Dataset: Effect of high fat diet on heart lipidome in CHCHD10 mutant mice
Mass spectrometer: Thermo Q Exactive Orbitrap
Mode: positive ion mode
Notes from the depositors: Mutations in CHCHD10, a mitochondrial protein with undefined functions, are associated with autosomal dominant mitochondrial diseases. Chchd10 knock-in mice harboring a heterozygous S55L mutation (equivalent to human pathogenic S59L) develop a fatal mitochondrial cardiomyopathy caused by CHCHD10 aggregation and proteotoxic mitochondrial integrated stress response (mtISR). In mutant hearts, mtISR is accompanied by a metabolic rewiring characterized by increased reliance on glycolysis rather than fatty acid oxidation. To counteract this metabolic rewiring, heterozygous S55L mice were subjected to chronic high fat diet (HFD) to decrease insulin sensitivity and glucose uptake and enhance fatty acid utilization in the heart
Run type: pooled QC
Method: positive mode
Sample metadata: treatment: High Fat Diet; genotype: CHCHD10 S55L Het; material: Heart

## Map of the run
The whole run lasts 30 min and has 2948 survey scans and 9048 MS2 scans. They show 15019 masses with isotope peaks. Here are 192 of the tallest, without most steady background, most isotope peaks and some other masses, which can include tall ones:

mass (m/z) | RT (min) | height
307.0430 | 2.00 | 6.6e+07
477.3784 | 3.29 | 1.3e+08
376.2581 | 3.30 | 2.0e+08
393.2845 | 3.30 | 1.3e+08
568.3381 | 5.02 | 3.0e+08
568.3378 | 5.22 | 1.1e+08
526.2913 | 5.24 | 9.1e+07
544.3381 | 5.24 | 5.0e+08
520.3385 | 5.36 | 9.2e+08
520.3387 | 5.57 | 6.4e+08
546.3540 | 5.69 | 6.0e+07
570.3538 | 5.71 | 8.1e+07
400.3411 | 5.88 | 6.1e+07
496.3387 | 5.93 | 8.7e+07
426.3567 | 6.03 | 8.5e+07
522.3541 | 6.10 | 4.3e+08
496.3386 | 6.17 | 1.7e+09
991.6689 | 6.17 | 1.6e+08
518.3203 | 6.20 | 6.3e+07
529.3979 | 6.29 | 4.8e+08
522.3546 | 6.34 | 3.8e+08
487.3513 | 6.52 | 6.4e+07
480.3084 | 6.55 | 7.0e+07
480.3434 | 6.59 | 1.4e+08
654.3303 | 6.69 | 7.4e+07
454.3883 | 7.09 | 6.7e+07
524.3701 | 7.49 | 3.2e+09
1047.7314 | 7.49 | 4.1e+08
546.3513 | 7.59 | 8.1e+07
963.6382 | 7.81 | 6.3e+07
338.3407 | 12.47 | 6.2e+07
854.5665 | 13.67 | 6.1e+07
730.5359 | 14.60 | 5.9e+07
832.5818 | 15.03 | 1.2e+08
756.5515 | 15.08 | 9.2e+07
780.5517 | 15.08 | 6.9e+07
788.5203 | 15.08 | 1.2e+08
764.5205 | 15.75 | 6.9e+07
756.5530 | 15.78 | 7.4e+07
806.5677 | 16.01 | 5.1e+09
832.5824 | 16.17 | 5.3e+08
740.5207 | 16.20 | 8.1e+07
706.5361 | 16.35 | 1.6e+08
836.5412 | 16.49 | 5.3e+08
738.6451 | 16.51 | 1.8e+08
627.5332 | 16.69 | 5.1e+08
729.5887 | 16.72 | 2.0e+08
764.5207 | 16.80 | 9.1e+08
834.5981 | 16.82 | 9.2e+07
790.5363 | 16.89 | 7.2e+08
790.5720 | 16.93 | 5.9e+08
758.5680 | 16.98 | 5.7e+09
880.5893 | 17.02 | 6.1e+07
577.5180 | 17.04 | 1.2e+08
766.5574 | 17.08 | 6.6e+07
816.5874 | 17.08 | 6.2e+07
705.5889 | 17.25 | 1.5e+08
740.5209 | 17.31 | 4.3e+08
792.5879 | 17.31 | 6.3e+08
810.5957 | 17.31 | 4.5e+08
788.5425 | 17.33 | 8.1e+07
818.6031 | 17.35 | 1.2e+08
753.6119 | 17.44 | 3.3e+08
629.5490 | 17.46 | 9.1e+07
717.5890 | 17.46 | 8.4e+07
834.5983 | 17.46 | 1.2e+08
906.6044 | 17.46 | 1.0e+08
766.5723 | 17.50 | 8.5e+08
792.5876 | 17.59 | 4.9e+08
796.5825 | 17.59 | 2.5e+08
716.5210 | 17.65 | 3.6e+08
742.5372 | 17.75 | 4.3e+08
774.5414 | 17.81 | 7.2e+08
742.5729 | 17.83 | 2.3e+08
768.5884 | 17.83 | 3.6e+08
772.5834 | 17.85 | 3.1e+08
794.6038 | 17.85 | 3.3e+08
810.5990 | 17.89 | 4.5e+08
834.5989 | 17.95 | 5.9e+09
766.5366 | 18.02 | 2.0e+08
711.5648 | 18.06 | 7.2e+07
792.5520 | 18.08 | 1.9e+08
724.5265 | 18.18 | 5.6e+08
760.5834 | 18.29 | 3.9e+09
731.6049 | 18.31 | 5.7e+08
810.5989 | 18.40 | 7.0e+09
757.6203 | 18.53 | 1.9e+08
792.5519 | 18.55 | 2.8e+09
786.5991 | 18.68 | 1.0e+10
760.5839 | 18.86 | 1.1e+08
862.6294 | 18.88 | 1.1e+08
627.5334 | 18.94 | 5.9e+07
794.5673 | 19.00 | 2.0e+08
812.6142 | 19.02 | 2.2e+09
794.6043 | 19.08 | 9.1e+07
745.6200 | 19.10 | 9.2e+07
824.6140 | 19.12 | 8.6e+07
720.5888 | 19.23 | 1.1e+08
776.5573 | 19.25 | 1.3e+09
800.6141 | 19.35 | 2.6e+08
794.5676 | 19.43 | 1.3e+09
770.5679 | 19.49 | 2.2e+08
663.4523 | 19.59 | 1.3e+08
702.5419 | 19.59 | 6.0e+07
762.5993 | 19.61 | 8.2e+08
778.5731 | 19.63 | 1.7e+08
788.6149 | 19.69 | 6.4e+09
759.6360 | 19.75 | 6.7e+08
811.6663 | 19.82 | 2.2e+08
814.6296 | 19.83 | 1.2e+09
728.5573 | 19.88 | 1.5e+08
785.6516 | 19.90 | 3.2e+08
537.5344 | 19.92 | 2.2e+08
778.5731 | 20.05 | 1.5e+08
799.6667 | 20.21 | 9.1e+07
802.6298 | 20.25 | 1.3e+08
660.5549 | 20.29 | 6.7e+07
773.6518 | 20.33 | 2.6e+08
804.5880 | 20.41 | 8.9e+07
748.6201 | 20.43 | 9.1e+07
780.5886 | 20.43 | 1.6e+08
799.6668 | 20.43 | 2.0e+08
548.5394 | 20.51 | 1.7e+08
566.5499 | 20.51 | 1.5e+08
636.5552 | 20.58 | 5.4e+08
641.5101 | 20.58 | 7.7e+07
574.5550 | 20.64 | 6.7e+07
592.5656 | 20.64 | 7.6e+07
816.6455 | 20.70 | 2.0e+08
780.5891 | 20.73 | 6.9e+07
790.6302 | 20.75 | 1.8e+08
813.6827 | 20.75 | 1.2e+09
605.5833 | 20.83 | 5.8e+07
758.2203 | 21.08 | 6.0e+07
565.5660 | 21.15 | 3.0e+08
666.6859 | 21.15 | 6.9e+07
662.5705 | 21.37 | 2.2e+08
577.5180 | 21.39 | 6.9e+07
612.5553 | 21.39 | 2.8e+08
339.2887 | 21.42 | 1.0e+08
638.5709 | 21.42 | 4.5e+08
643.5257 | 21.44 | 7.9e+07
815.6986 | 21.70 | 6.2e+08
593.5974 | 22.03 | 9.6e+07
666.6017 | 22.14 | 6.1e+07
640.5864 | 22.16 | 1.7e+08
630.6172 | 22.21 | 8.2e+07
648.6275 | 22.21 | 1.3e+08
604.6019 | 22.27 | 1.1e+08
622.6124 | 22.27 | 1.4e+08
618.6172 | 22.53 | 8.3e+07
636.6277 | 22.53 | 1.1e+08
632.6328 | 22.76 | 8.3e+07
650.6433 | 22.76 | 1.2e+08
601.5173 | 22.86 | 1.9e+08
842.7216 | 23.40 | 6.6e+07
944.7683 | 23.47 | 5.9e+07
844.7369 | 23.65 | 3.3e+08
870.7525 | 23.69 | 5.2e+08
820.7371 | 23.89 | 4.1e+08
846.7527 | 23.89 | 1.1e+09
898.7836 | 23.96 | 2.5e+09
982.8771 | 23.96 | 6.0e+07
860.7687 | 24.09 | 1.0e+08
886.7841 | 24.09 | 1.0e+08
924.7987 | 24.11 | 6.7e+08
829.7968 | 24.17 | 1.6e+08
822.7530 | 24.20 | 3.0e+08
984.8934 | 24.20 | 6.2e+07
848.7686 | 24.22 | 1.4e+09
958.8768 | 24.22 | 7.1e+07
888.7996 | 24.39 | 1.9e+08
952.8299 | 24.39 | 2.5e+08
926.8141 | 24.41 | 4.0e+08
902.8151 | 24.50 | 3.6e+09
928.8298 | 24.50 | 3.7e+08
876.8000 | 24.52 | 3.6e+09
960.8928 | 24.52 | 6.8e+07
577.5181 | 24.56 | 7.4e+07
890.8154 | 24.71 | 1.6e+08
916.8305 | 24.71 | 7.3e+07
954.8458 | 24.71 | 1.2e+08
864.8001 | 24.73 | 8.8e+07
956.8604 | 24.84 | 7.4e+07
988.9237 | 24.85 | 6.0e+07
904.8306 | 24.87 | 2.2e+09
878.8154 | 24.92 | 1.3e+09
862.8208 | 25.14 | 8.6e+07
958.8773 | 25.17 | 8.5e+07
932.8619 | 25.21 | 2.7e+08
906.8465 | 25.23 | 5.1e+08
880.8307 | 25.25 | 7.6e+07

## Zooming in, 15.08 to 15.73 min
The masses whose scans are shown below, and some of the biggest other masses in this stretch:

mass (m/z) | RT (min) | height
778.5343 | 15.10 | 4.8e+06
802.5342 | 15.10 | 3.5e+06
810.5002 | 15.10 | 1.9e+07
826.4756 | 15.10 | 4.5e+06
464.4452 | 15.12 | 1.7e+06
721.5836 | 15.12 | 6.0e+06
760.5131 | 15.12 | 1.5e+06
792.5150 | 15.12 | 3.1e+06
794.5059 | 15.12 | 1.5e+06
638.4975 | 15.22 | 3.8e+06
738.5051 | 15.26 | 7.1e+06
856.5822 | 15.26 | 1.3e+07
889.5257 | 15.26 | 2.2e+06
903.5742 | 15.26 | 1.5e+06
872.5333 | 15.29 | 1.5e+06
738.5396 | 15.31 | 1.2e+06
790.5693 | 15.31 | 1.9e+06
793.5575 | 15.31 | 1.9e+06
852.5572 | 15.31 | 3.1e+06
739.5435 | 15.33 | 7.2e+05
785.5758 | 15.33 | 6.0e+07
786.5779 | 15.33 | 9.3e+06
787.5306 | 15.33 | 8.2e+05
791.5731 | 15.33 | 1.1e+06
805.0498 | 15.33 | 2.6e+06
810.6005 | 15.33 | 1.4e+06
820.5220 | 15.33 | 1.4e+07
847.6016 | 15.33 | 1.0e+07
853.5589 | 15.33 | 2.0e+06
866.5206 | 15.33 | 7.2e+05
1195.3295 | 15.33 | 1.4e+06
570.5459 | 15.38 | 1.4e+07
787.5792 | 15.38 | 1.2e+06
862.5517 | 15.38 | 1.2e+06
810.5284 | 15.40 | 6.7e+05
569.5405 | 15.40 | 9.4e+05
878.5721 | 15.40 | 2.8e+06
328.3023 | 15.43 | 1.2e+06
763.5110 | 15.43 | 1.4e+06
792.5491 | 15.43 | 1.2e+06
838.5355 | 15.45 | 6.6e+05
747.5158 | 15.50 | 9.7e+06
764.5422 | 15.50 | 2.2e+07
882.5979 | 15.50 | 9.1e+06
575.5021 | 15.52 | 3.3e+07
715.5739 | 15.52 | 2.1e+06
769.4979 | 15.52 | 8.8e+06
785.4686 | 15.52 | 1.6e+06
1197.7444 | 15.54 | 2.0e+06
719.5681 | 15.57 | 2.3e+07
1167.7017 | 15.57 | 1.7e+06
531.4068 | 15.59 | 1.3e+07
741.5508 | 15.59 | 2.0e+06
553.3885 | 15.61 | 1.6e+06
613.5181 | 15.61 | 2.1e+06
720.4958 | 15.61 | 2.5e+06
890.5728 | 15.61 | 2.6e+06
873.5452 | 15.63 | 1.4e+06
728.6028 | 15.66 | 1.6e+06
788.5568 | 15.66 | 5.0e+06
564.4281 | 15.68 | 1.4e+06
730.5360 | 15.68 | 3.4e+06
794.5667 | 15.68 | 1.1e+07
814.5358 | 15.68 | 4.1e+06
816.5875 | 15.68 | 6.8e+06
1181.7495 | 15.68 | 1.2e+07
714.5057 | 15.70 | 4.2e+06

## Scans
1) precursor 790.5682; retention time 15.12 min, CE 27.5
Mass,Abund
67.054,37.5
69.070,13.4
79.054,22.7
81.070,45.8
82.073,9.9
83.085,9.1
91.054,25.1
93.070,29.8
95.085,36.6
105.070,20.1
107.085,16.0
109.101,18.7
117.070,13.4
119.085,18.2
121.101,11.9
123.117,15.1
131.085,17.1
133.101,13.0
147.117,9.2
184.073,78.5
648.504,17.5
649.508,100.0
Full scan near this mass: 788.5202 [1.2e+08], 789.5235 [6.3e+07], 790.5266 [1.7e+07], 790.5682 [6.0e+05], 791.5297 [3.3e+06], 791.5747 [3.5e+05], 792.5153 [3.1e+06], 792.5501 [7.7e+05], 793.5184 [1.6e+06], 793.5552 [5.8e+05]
Low-mass fragments fit 147.117 C11H15+, 133.101 C10H13+, 131.085 C10H11+, 123.117 C9H15+, 121.101 C9H13+, 119.085 C9H11+, 117.070 C9H9+, 109.101 C8H13+, 107.085 C8H11+, 105.070 C8H9+, 95.085 C7H11+, 93.070 C7H9+, 91.054 C7H7+, 83.085 C6H11+, 81.070 C6H9+, 79.054 C6H7+, 69.070 C5H9+, 67.054 C5H7+. Commonly read as 91.054 (benzyl or tropylium), though other structures fit. The spectrum may be mixed.

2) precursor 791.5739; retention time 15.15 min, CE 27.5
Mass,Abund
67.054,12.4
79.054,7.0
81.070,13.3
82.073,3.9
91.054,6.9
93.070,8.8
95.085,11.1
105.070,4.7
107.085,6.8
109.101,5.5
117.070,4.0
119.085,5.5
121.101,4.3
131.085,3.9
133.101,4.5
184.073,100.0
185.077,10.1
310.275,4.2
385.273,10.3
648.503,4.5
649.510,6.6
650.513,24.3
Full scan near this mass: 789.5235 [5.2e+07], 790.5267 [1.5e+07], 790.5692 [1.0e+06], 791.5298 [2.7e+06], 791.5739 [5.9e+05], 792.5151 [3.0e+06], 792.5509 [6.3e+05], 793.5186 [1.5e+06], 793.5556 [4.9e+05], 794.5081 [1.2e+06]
Low-mass fragments fit 119.085 C9H11+, 109.101 C8H13+, 107.085 C8H11+, 95.085 C7H11+, 93.070 C7H9+, 91.054 C7H7+, 81.070 C6H9+, 79.054 C6H7+, 67.054 C5H7+. The spectrum may be mixed.

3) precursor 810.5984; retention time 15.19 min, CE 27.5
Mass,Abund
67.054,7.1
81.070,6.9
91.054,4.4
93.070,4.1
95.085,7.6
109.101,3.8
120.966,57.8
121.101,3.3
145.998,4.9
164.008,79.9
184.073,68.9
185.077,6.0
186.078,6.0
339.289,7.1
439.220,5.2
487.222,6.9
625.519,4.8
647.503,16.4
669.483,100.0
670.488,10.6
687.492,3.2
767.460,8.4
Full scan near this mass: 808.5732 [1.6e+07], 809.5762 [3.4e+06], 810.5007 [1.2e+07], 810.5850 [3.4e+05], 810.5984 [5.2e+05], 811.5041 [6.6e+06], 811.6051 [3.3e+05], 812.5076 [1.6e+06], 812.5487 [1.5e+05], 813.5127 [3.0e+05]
Low-mass fragments fit 95.085 C7H11+, 81.070 C6H9+, 67.054 C5H7+. The spectrum may be mixed.

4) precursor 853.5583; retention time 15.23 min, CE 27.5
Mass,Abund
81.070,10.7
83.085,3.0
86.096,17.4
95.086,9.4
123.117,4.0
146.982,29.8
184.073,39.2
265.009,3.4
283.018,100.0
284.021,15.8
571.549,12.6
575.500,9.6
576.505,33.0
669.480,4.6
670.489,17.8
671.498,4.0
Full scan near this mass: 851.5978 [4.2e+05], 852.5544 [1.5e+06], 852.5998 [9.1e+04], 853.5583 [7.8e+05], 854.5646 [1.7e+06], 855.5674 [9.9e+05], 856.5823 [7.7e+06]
Ion formula probably C43H83NO13P+. What was isolated is the M+1 isotope of that ion.

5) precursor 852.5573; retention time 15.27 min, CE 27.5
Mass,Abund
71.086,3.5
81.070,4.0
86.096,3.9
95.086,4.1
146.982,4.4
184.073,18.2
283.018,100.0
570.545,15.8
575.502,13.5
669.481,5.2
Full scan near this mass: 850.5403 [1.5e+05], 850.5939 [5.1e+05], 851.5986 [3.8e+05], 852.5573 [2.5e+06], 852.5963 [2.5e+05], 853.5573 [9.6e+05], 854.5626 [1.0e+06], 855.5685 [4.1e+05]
Ion formula probably C43H83NO13P+. A better scan would help confirm this.

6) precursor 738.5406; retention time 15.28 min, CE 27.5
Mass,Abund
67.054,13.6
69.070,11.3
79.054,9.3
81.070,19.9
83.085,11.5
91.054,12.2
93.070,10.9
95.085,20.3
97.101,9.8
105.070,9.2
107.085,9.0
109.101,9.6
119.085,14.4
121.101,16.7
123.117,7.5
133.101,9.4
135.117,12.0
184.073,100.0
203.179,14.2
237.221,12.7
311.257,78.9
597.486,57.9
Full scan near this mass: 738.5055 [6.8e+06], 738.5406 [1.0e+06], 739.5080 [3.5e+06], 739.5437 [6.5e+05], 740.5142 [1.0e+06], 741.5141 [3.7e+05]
Ion formula probably C42H77NO7P+. This ion alone may not settle the call. The spectrum may be mixed.
Fragment ions:
311.257: C19H35O3+
237.221: C16H29O+
203.179: C15H23+
135.117: C10H15+
133.101: C10H13+
123.117: C9H15+
121.101: C9H13+
119.085: C9H11+
109.101: C8H13+
107.085: C8H11+
105.070: C8H9+
97.101: C7H13+
95.085: C7H11+
93.070: C7H9+
91.054: C7H7+
83.085: C6H11+
81.070: C6H9+
79.054: C6H7+
69.070: C5H9+
67.054: C5H7+

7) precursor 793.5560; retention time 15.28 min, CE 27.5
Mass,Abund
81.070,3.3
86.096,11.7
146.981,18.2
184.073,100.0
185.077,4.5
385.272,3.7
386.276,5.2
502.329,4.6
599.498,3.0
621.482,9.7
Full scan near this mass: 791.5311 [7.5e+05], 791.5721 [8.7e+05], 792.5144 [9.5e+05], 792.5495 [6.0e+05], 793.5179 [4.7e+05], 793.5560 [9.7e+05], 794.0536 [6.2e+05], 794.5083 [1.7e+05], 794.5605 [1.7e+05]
Ion formula probably C45H79NO8P+. The spectrum may be mixed.

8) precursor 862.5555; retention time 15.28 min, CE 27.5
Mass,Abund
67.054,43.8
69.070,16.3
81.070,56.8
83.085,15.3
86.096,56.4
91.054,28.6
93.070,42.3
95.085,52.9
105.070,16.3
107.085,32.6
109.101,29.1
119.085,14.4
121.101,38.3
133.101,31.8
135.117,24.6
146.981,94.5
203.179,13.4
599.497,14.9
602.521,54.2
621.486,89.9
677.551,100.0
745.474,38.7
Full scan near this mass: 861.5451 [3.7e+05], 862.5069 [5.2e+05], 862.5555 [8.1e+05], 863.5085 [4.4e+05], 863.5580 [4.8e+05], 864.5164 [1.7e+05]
Low-mass fragments fit 135.117 C10H15+, 133.101 C10H13+, 121.101 C9H13+, 119.085 C9H11+, 109.101 C8H13+, 107.085 C8H11+, 105.070 C8H9+, 95.085 C7H11+, 93.070 C7H9+, 91.054 C7H7+, 86.096 C5H12N+, 83.085 C6H11+, 81.070 C6H9+, 69.070 C5H9+, 67.054 C5H7+. Commonly read as 91.054 (benzyl or tropylium), though other structures fit.

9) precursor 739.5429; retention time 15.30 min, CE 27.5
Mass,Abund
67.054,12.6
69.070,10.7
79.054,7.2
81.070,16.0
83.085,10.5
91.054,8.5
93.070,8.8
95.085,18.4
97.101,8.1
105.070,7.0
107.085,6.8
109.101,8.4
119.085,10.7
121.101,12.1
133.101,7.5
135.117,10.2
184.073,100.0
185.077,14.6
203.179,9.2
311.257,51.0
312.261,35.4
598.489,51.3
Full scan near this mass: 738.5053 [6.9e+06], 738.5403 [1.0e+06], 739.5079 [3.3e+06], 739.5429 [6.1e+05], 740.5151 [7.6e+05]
Low-mass fragments fit 135.117 C10H15+, 133.101 C10H13+, 121.101 C9H13+, 119.085 C9H11+, 109.101 C8H13+, 107.085 C8H11+, 105.070 C8H9+, 97.101 C7H13+, 95.085 C7H11+, 93.070 C7H9+, 91.054 C7H7+, 83.085 C6H11+, 81.070 C6H9+, 79.054 C6H7+, 69.070 C5H9+, 67.054 C5H7+. The spectrum may be mixed.

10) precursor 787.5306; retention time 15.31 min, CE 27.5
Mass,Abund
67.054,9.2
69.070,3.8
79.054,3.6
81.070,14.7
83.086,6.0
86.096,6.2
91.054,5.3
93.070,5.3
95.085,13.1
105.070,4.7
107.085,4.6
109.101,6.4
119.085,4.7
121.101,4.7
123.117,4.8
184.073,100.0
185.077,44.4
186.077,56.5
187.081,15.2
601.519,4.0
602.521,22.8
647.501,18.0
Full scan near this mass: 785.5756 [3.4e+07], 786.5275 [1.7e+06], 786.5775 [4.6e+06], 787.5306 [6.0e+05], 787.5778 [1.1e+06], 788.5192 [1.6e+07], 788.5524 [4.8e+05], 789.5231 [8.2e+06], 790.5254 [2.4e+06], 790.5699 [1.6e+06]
Low-mass fragments fit 109.101 C8H13+, 95.085 C7H11+, 93.070 C7H9+, 91.054 C7H7+, 86.096 C5H12N+, 83.086 C6H11+, 81.070 C6H9+, 67.054 C5H7+. The spectrum may be mixed.

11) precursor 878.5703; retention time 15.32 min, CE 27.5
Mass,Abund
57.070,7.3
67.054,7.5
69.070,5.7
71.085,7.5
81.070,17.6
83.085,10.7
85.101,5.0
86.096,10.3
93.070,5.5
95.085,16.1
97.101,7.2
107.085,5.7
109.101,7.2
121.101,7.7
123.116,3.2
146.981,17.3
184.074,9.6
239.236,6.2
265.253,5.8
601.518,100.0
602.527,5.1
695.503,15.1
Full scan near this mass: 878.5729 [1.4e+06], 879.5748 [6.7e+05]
Ion C45H85NO13P+, likely [M+NH4]+ of C45H81O13P; structure open.
Fragment ions:
695.503: C43H70NO4P+•
601.518: C39H69O4+
265.253: C18H33O+
239.236: C16H31O+
121.101: C9H13+
109.101: C8H13+
107.085: C8H11+
97.101: C7H13+
95.085: C7H11+
93.070: C7H9+
85.101: C6H13+
83.085: C6H11+
81.070: C6H9+
71.085: C5H11+
69.070: C5H9+
67.054: C5H7+
57.070: C4H9+

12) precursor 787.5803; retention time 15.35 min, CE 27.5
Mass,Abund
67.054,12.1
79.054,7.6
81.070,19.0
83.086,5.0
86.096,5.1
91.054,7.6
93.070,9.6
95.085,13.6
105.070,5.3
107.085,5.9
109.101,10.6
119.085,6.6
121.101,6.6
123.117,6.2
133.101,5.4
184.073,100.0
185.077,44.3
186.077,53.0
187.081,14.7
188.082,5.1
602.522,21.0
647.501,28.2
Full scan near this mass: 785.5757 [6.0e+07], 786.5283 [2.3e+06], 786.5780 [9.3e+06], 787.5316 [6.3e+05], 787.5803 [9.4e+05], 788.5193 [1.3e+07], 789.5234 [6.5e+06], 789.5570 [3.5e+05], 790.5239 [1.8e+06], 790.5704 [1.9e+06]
Low-mass fragments fit 133.101 C10H13+, 123.117 C9H15+, 121.101 C9H13+, 119.085 C9H11+, 109.101 C8H13+, 107.085 C8H11+, 105.070 C8H9+, 95.085 C7H11+, 93.070 C7H9+, 91.054 C7H7+, 86.096 C5H12N+, 83.086 C6H11+, 81.070 C6H9+, 79.054 C6H7+, 67.054 C5H7+.

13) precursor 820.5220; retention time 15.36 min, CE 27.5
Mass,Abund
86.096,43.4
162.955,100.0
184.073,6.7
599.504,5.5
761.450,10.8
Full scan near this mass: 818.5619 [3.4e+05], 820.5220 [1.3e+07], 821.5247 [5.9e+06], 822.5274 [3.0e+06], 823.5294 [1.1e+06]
Probably PC 36:4, C44H80NO8P, as [M+K]+. This ion alone may not settle the call.
Fragment ions:
761.450: C41H71KO8P+ loss of C3H9N
599.504: C39H67O4+
162.955: C2H5KO4P+
86.096: C5H12N+

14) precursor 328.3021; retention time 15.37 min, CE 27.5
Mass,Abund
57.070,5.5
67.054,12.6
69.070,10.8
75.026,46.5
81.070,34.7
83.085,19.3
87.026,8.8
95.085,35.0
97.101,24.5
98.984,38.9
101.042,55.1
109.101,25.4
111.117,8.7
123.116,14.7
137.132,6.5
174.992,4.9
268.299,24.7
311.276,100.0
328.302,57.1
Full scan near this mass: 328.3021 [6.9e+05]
Ion C20H42NS+, likely [M+H]+ of C20H41NS; structure open.
Fragment ions:
328.302: C20H42NS+ precursor
311.276: C20H39S+ loss of NH3
268.299: C18H38N+ loss of C2H4S
137.132: C10H17+
123.116: C9H15+
111.117: C8H15+
109.101: C8H13+
101.042: C5H9S+
97.101: C7H13+
95.085: C7H11+
87.026: C4H7S+
83.085: C6H11+
81.070: C6H9+
75.026: C3H7S+
69.070: C5H9+
67.054: C5H7+
57.070: C4H9+

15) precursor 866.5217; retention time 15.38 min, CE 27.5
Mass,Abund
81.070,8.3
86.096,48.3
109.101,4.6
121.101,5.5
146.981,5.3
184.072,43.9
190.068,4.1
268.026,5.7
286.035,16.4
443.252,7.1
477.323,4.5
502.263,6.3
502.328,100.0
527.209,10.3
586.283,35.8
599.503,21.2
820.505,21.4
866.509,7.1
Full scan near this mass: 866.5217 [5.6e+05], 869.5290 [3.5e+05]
Low-mass fragments fit 121.101 C9H13+, 86.096 C5H12N+, 81.070 C6H9+.

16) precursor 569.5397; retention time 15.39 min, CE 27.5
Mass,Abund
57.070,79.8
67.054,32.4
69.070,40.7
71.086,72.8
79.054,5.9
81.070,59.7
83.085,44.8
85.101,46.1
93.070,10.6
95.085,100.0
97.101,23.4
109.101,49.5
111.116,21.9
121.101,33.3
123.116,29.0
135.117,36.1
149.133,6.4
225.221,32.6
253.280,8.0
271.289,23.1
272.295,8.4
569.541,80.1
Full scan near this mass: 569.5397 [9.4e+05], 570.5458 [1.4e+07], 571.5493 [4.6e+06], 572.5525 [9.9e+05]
Low-mass fragments fit 149.133 C11H17+, 135.117 C10H15+, 123.116 C9H15+, 121.101 C9H13+, 111.116 C8H15+, 109.101 C8H13+, 97.101 C7H13+, 95.085 C7H11+, 93.070 C7H9+, 85.101 C6H13+, 83.085 C6H11+, 81.070 C6H9+, 79.054 C6H7+, 71.086 C5H11+, 69.070 C5H9+, 67.054 C5H7+, 57.070 C4H9+.

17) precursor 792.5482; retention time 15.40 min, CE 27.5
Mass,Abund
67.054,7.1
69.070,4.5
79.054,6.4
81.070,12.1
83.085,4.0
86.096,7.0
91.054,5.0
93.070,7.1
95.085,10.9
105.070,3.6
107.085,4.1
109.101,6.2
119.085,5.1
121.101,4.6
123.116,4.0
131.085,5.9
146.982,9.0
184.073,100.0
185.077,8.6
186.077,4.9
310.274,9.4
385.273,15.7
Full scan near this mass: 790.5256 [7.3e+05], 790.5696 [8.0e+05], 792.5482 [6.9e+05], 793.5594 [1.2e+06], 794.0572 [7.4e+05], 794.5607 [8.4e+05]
Low-mass fragments fit 131.085 C10H11+, 119.085 C9H11+, 109.101 C8H13+, 95.085 C7H11+, 93.070 C7H9+, 91.054 C7H7+, 86.096 C5H12N+, 81.070 C6H9+, 79.054 C6H7+, 67.054 C5H7+.

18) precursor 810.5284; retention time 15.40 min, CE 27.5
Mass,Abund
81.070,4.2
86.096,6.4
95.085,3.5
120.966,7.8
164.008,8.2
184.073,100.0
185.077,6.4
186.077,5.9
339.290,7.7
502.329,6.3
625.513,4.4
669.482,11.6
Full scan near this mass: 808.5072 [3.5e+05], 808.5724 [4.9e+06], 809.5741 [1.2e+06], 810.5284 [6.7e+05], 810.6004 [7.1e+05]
Composition C44H77NO10P+; not identified further. Class: Glycerophospholipids.
Fragment ions:
669.482: C38H70O7P+ loss of C6H7NO3
502.329: C26H49NO6P+
339.290: C21H39O3+
86.096: C5H12N+
81.070: C6H9+
Ranked candidates:
CCCCCCCCCCCCCCCC(=O)OCC(COP(=O)([O-])OCC[N+](C)(C)C)OC(=O)CCCC=CCC1C=CC(=O)C1=CC1OC1CCCCC as [M+H]+ (10%)
CCCCCC(=O)C=CC=CCCCCCCCC(=O)OCC(COP(=O)(O)OCC[N+](C)(C)C)OC(=O)CCCCCCCCc1oc(CCC)c(C)c1C as [M+H]+ (9%)
CCC=CCC(O)C=CC=CCCCCCCCC(=O)OC(COC(=O)CCCCCCCCc1oc(CCC)c(C)c1C)COP(=O)(O)OCC[N+](C)(C)C as [M+H]+ (7%)
CCC=CCC=CC=CC(O)CCCCCCCC(=O)OC(COC(=O)CCCCCCCCc1oc(CCC)c(C)c1C)COP(=O)(O)OCC[N+](C)(C)C as [M+H]+ (7%)
CCCCCC=CC=CC(=O)CCCCCCCC(=O)OCC(COP(=O)(O)OCC[N+](C)(C)C)OC(=O)CCCCCCCCc1oc(CCC)c(C)c1C as [M+H]+ (7%)
none of these (60%)

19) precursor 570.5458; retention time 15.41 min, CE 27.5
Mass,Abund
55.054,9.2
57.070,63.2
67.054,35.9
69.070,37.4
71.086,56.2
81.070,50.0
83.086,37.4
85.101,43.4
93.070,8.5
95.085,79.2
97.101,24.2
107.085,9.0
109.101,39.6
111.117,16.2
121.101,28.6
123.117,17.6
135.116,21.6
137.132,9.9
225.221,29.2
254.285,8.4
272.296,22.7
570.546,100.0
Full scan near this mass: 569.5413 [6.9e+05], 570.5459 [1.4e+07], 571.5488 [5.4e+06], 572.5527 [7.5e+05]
Candidate ion formulas, none certain: C35H72NO4+, score 0.68. Assuming C35H72NO4+: assigned ions: 225.221 C15H29O+, 137.132 C10H17+, 135.116 C10H15+, 123.117 C9H15+, 121.101 C9H13+, 111.117 C8H15+, 109.101 C8H13+, 107.085 C8H11+, 97.101 C7H13+, 95.085 C7H11+, 93.070 C7H9+, 85.101 C6H13+, 83.086 C6H11+, 81.070 C6H9+, 71.086 C5H11+, 69.070 C5H9+, 67.054 C5H7+, 57.070 C4H9+, 55.054 C4H7+.

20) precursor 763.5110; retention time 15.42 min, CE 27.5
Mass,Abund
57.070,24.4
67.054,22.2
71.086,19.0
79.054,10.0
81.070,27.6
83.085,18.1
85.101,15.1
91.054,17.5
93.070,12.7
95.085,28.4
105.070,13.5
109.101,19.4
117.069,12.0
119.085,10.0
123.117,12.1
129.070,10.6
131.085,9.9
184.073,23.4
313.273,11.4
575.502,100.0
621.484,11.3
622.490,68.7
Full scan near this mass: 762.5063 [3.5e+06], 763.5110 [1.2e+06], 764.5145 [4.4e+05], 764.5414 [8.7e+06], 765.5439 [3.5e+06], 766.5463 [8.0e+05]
Ion formula probably C43H73NO8P+. Class: Glycerophospholipids. What was isolated is the M+1 isotope of that ion.

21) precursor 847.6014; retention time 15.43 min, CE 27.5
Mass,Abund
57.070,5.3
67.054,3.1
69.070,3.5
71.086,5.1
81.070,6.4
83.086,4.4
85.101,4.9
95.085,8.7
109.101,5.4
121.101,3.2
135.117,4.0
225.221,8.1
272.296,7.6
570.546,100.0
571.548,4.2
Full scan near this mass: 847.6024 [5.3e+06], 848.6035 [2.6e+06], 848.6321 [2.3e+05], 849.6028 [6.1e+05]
Low-mass fragments fit 109.101 C8H13+, 95.085 C7H11+, 81.070 C6H9+, 71.086 C5H11+, 57.070 C4H9+.

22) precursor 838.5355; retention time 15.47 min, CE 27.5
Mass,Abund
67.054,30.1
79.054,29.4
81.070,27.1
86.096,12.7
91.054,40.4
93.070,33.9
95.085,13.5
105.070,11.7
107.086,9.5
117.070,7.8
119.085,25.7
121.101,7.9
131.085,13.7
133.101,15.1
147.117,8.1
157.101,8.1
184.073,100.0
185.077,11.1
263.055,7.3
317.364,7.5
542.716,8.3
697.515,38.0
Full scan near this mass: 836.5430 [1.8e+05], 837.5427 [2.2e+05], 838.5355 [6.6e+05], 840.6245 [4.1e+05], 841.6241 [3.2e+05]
Composition C49H77NO8P+; not identified further. Class: Glycerophospholipids.
Fragment ions:
157.101: C12H13+
147.117: C11H15+
133.101: C10H13+
131.085: C10H11+
121.101: C9H13+
119.085: C9H11+
117.070: C9H9+
107.086: C8H11+
105.070: C8H9+
95.085: C7H11+
93.070: C7H9+
91.054: C7H7+
86.096: C5H12N+
81.070: C6H9+
79.054: C6H7+
67.054: C5H7+

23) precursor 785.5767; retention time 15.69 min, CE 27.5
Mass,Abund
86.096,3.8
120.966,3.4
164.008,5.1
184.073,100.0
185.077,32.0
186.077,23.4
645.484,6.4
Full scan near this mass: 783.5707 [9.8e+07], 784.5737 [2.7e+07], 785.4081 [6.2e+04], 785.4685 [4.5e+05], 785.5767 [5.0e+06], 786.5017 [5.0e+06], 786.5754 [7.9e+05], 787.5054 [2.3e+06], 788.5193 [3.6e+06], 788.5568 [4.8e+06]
Ion formula probably C43H82N2O8P+. This ion alone may not settle the call.
Fragment ions:
645.484: C36H70O7P+ loss of C7H12N2O

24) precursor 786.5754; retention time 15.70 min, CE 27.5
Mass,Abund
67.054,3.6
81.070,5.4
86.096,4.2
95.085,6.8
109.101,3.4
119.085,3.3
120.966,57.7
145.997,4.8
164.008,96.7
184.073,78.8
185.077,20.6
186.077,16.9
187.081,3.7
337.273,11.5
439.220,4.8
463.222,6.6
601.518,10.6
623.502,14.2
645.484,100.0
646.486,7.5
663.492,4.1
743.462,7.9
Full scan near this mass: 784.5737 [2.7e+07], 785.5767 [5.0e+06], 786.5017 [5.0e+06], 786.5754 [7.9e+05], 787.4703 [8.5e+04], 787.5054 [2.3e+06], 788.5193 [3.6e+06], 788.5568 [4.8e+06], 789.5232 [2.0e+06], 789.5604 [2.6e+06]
Low-mass fragments fit 95.085 C7H11+, 81.070 C6H9+. The spectrum may be mixed.

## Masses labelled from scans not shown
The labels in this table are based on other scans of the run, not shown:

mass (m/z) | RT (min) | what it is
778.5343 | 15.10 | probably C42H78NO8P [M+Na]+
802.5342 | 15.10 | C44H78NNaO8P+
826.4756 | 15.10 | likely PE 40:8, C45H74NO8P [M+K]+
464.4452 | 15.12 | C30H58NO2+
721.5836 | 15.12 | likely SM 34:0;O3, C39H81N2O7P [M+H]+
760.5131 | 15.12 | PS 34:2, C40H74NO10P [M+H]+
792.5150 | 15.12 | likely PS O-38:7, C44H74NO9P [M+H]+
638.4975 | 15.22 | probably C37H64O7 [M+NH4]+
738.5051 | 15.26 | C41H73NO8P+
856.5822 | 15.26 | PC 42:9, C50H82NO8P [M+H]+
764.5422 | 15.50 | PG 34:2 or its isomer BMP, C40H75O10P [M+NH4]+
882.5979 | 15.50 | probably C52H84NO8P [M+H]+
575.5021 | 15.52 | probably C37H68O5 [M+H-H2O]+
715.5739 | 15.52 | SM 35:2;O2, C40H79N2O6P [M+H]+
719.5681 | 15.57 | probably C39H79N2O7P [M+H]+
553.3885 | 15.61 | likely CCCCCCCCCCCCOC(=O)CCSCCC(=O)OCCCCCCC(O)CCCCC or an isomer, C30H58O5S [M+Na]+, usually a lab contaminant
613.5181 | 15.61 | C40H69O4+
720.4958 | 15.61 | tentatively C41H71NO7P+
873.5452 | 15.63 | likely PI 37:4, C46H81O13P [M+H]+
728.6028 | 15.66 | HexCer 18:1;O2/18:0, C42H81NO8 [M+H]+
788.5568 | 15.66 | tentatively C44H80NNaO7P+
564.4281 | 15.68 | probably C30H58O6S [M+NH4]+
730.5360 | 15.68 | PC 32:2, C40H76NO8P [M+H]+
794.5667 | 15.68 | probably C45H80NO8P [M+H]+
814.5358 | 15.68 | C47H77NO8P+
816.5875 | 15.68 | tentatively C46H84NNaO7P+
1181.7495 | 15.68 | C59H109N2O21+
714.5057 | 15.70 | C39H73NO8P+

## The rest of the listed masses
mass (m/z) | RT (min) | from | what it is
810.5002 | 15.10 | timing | probably [M+Na]+ of the molecule that gives 826.4756 (likely PE 40:8)
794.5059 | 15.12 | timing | probably [M+K]+ of the molecule that gives 778.5343 (C42H78NO8P)
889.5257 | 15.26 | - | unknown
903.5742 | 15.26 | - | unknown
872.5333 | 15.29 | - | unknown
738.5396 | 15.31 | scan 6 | tentatively C42H77NO7P+ (the spectrum may be mixed)
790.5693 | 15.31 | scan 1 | unknown
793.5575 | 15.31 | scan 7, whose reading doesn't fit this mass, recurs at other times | unknown (perhaps background, or a peak's tail)
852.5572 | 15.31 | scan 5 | tentatively C43H83NO13P+
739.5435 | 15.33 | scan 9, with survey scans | probably an isotope peak of 738.5396
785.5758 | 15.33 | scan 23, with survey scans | probably an isotope peak of 782.5674, and not the ion that its scan alone suggests
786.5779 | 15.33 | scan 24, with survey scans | probably an isotope peak of 782.5674
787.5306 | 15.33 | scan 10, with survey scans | probably an isotope peak of 786.5270
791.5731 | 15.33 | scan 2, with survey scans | probably an isotope peak of 790.5693
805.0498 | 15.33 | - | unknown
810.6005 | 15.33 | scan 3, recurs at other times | unknown (perhaps background, or a peak's tail)
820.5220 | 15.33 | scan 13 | likely PC 36:4, C44H80NO8P [M+K]+
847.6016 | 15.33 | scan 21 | unknown
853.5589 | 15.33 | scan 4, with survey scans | probably an isotope peak of 852.5572
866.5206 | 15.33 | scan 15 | unknown
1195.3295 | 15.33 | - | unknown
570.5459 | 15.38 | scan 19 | unknown
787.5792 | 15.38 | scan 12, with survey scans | probably an isotope peak of 782.5674
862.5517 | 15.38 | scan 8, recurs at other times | unknown (perhaps background, or a peak's tail)
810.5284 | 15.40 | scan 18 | C44H77NO10P+
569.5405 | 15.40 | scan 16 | unknown
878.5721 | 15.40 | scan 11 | probably C45H81O13P [M+NH4]+
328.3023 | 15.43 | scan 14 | probably C20H41NS [M+H]+
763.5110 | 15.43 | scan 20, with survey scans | probably an isotope peak of 762.5064
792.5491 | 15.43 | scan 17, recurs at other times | unknown (perhaps background, or a peak's tail)
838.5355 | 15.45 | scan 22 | C49H77NO8P+
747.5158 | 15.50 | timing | probably [M+H]+ of the molecule that gives 764.5422 (PG 34:2 or its isomer BMP)
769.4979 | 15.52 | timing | probably [M+Na]+ of the molecule that gives 764.5422 (PG 34:2 or its isomer BMP)
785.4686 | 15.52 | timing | probably [M+K]+ of the molecule that gives 764.5422 (PG 34:2 or its isomer BMP)
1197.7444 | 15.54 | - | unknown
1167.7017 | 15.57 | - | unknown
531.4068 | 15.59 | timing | probably [M+H]+ of the molecule that gives 553.3885 (likely CCCCCCCCCCCCOC(=O)CCSCCC(=O)OCCCCCCC(O)CCCCC or an isomer), usually a lab contaminant
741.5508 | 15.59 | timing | probably [M+Na]+ of the molecule that gives 719.5681 (C39H79N2O7P)
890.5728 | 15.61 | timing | probably [M+NH4]+ of the molecule that gives 873.5452 (likely PI 37:4)

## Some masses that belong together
- At 15.10 min, 2 masses probably come from one molecule, likely PE 40:8 (C45H74NO8P): 826.4756 [M+K]+ and 810.5002 [M+Na]+.
- At 15.10 min, 2 masses probably come from one molecule, C42H78NO8P: 778.5343 [M+Na]+ and 794.5059 [M+K]+.
- At 15.50 min, 4 masses probably come from one molecule, PG 34:2 or its isomer BMP (C40H75O10P): 764.5422 [M+NH4]+, 747.5158 [M+H]+, 769.4979 [M+Na]+ and 785.4686 [M+K]+.
- At 15.57 min, 2 masses probably come from one molecule, C39H79N2O7P: 719.5681 [M+H]+ and 741.5508 [M+Na]+.
- At 15.61 min, 2 masses probably come from one molecule, likely CCCCCCCCCCCCOC(=O)CCSCCC(=O)OCCCCCCC(O)CCCCC or an isomer (C30H58O5S), usually a lab contaminant: 553.3885 [M+Na]+ and 531.4068 [M+H]+.
- At 15.63 min, 2 masses probably come from one molecule, likely PI 37:4 (C46H81O13P): 873.5452 [M+H]+ and 890.5728 [M+NH4]+.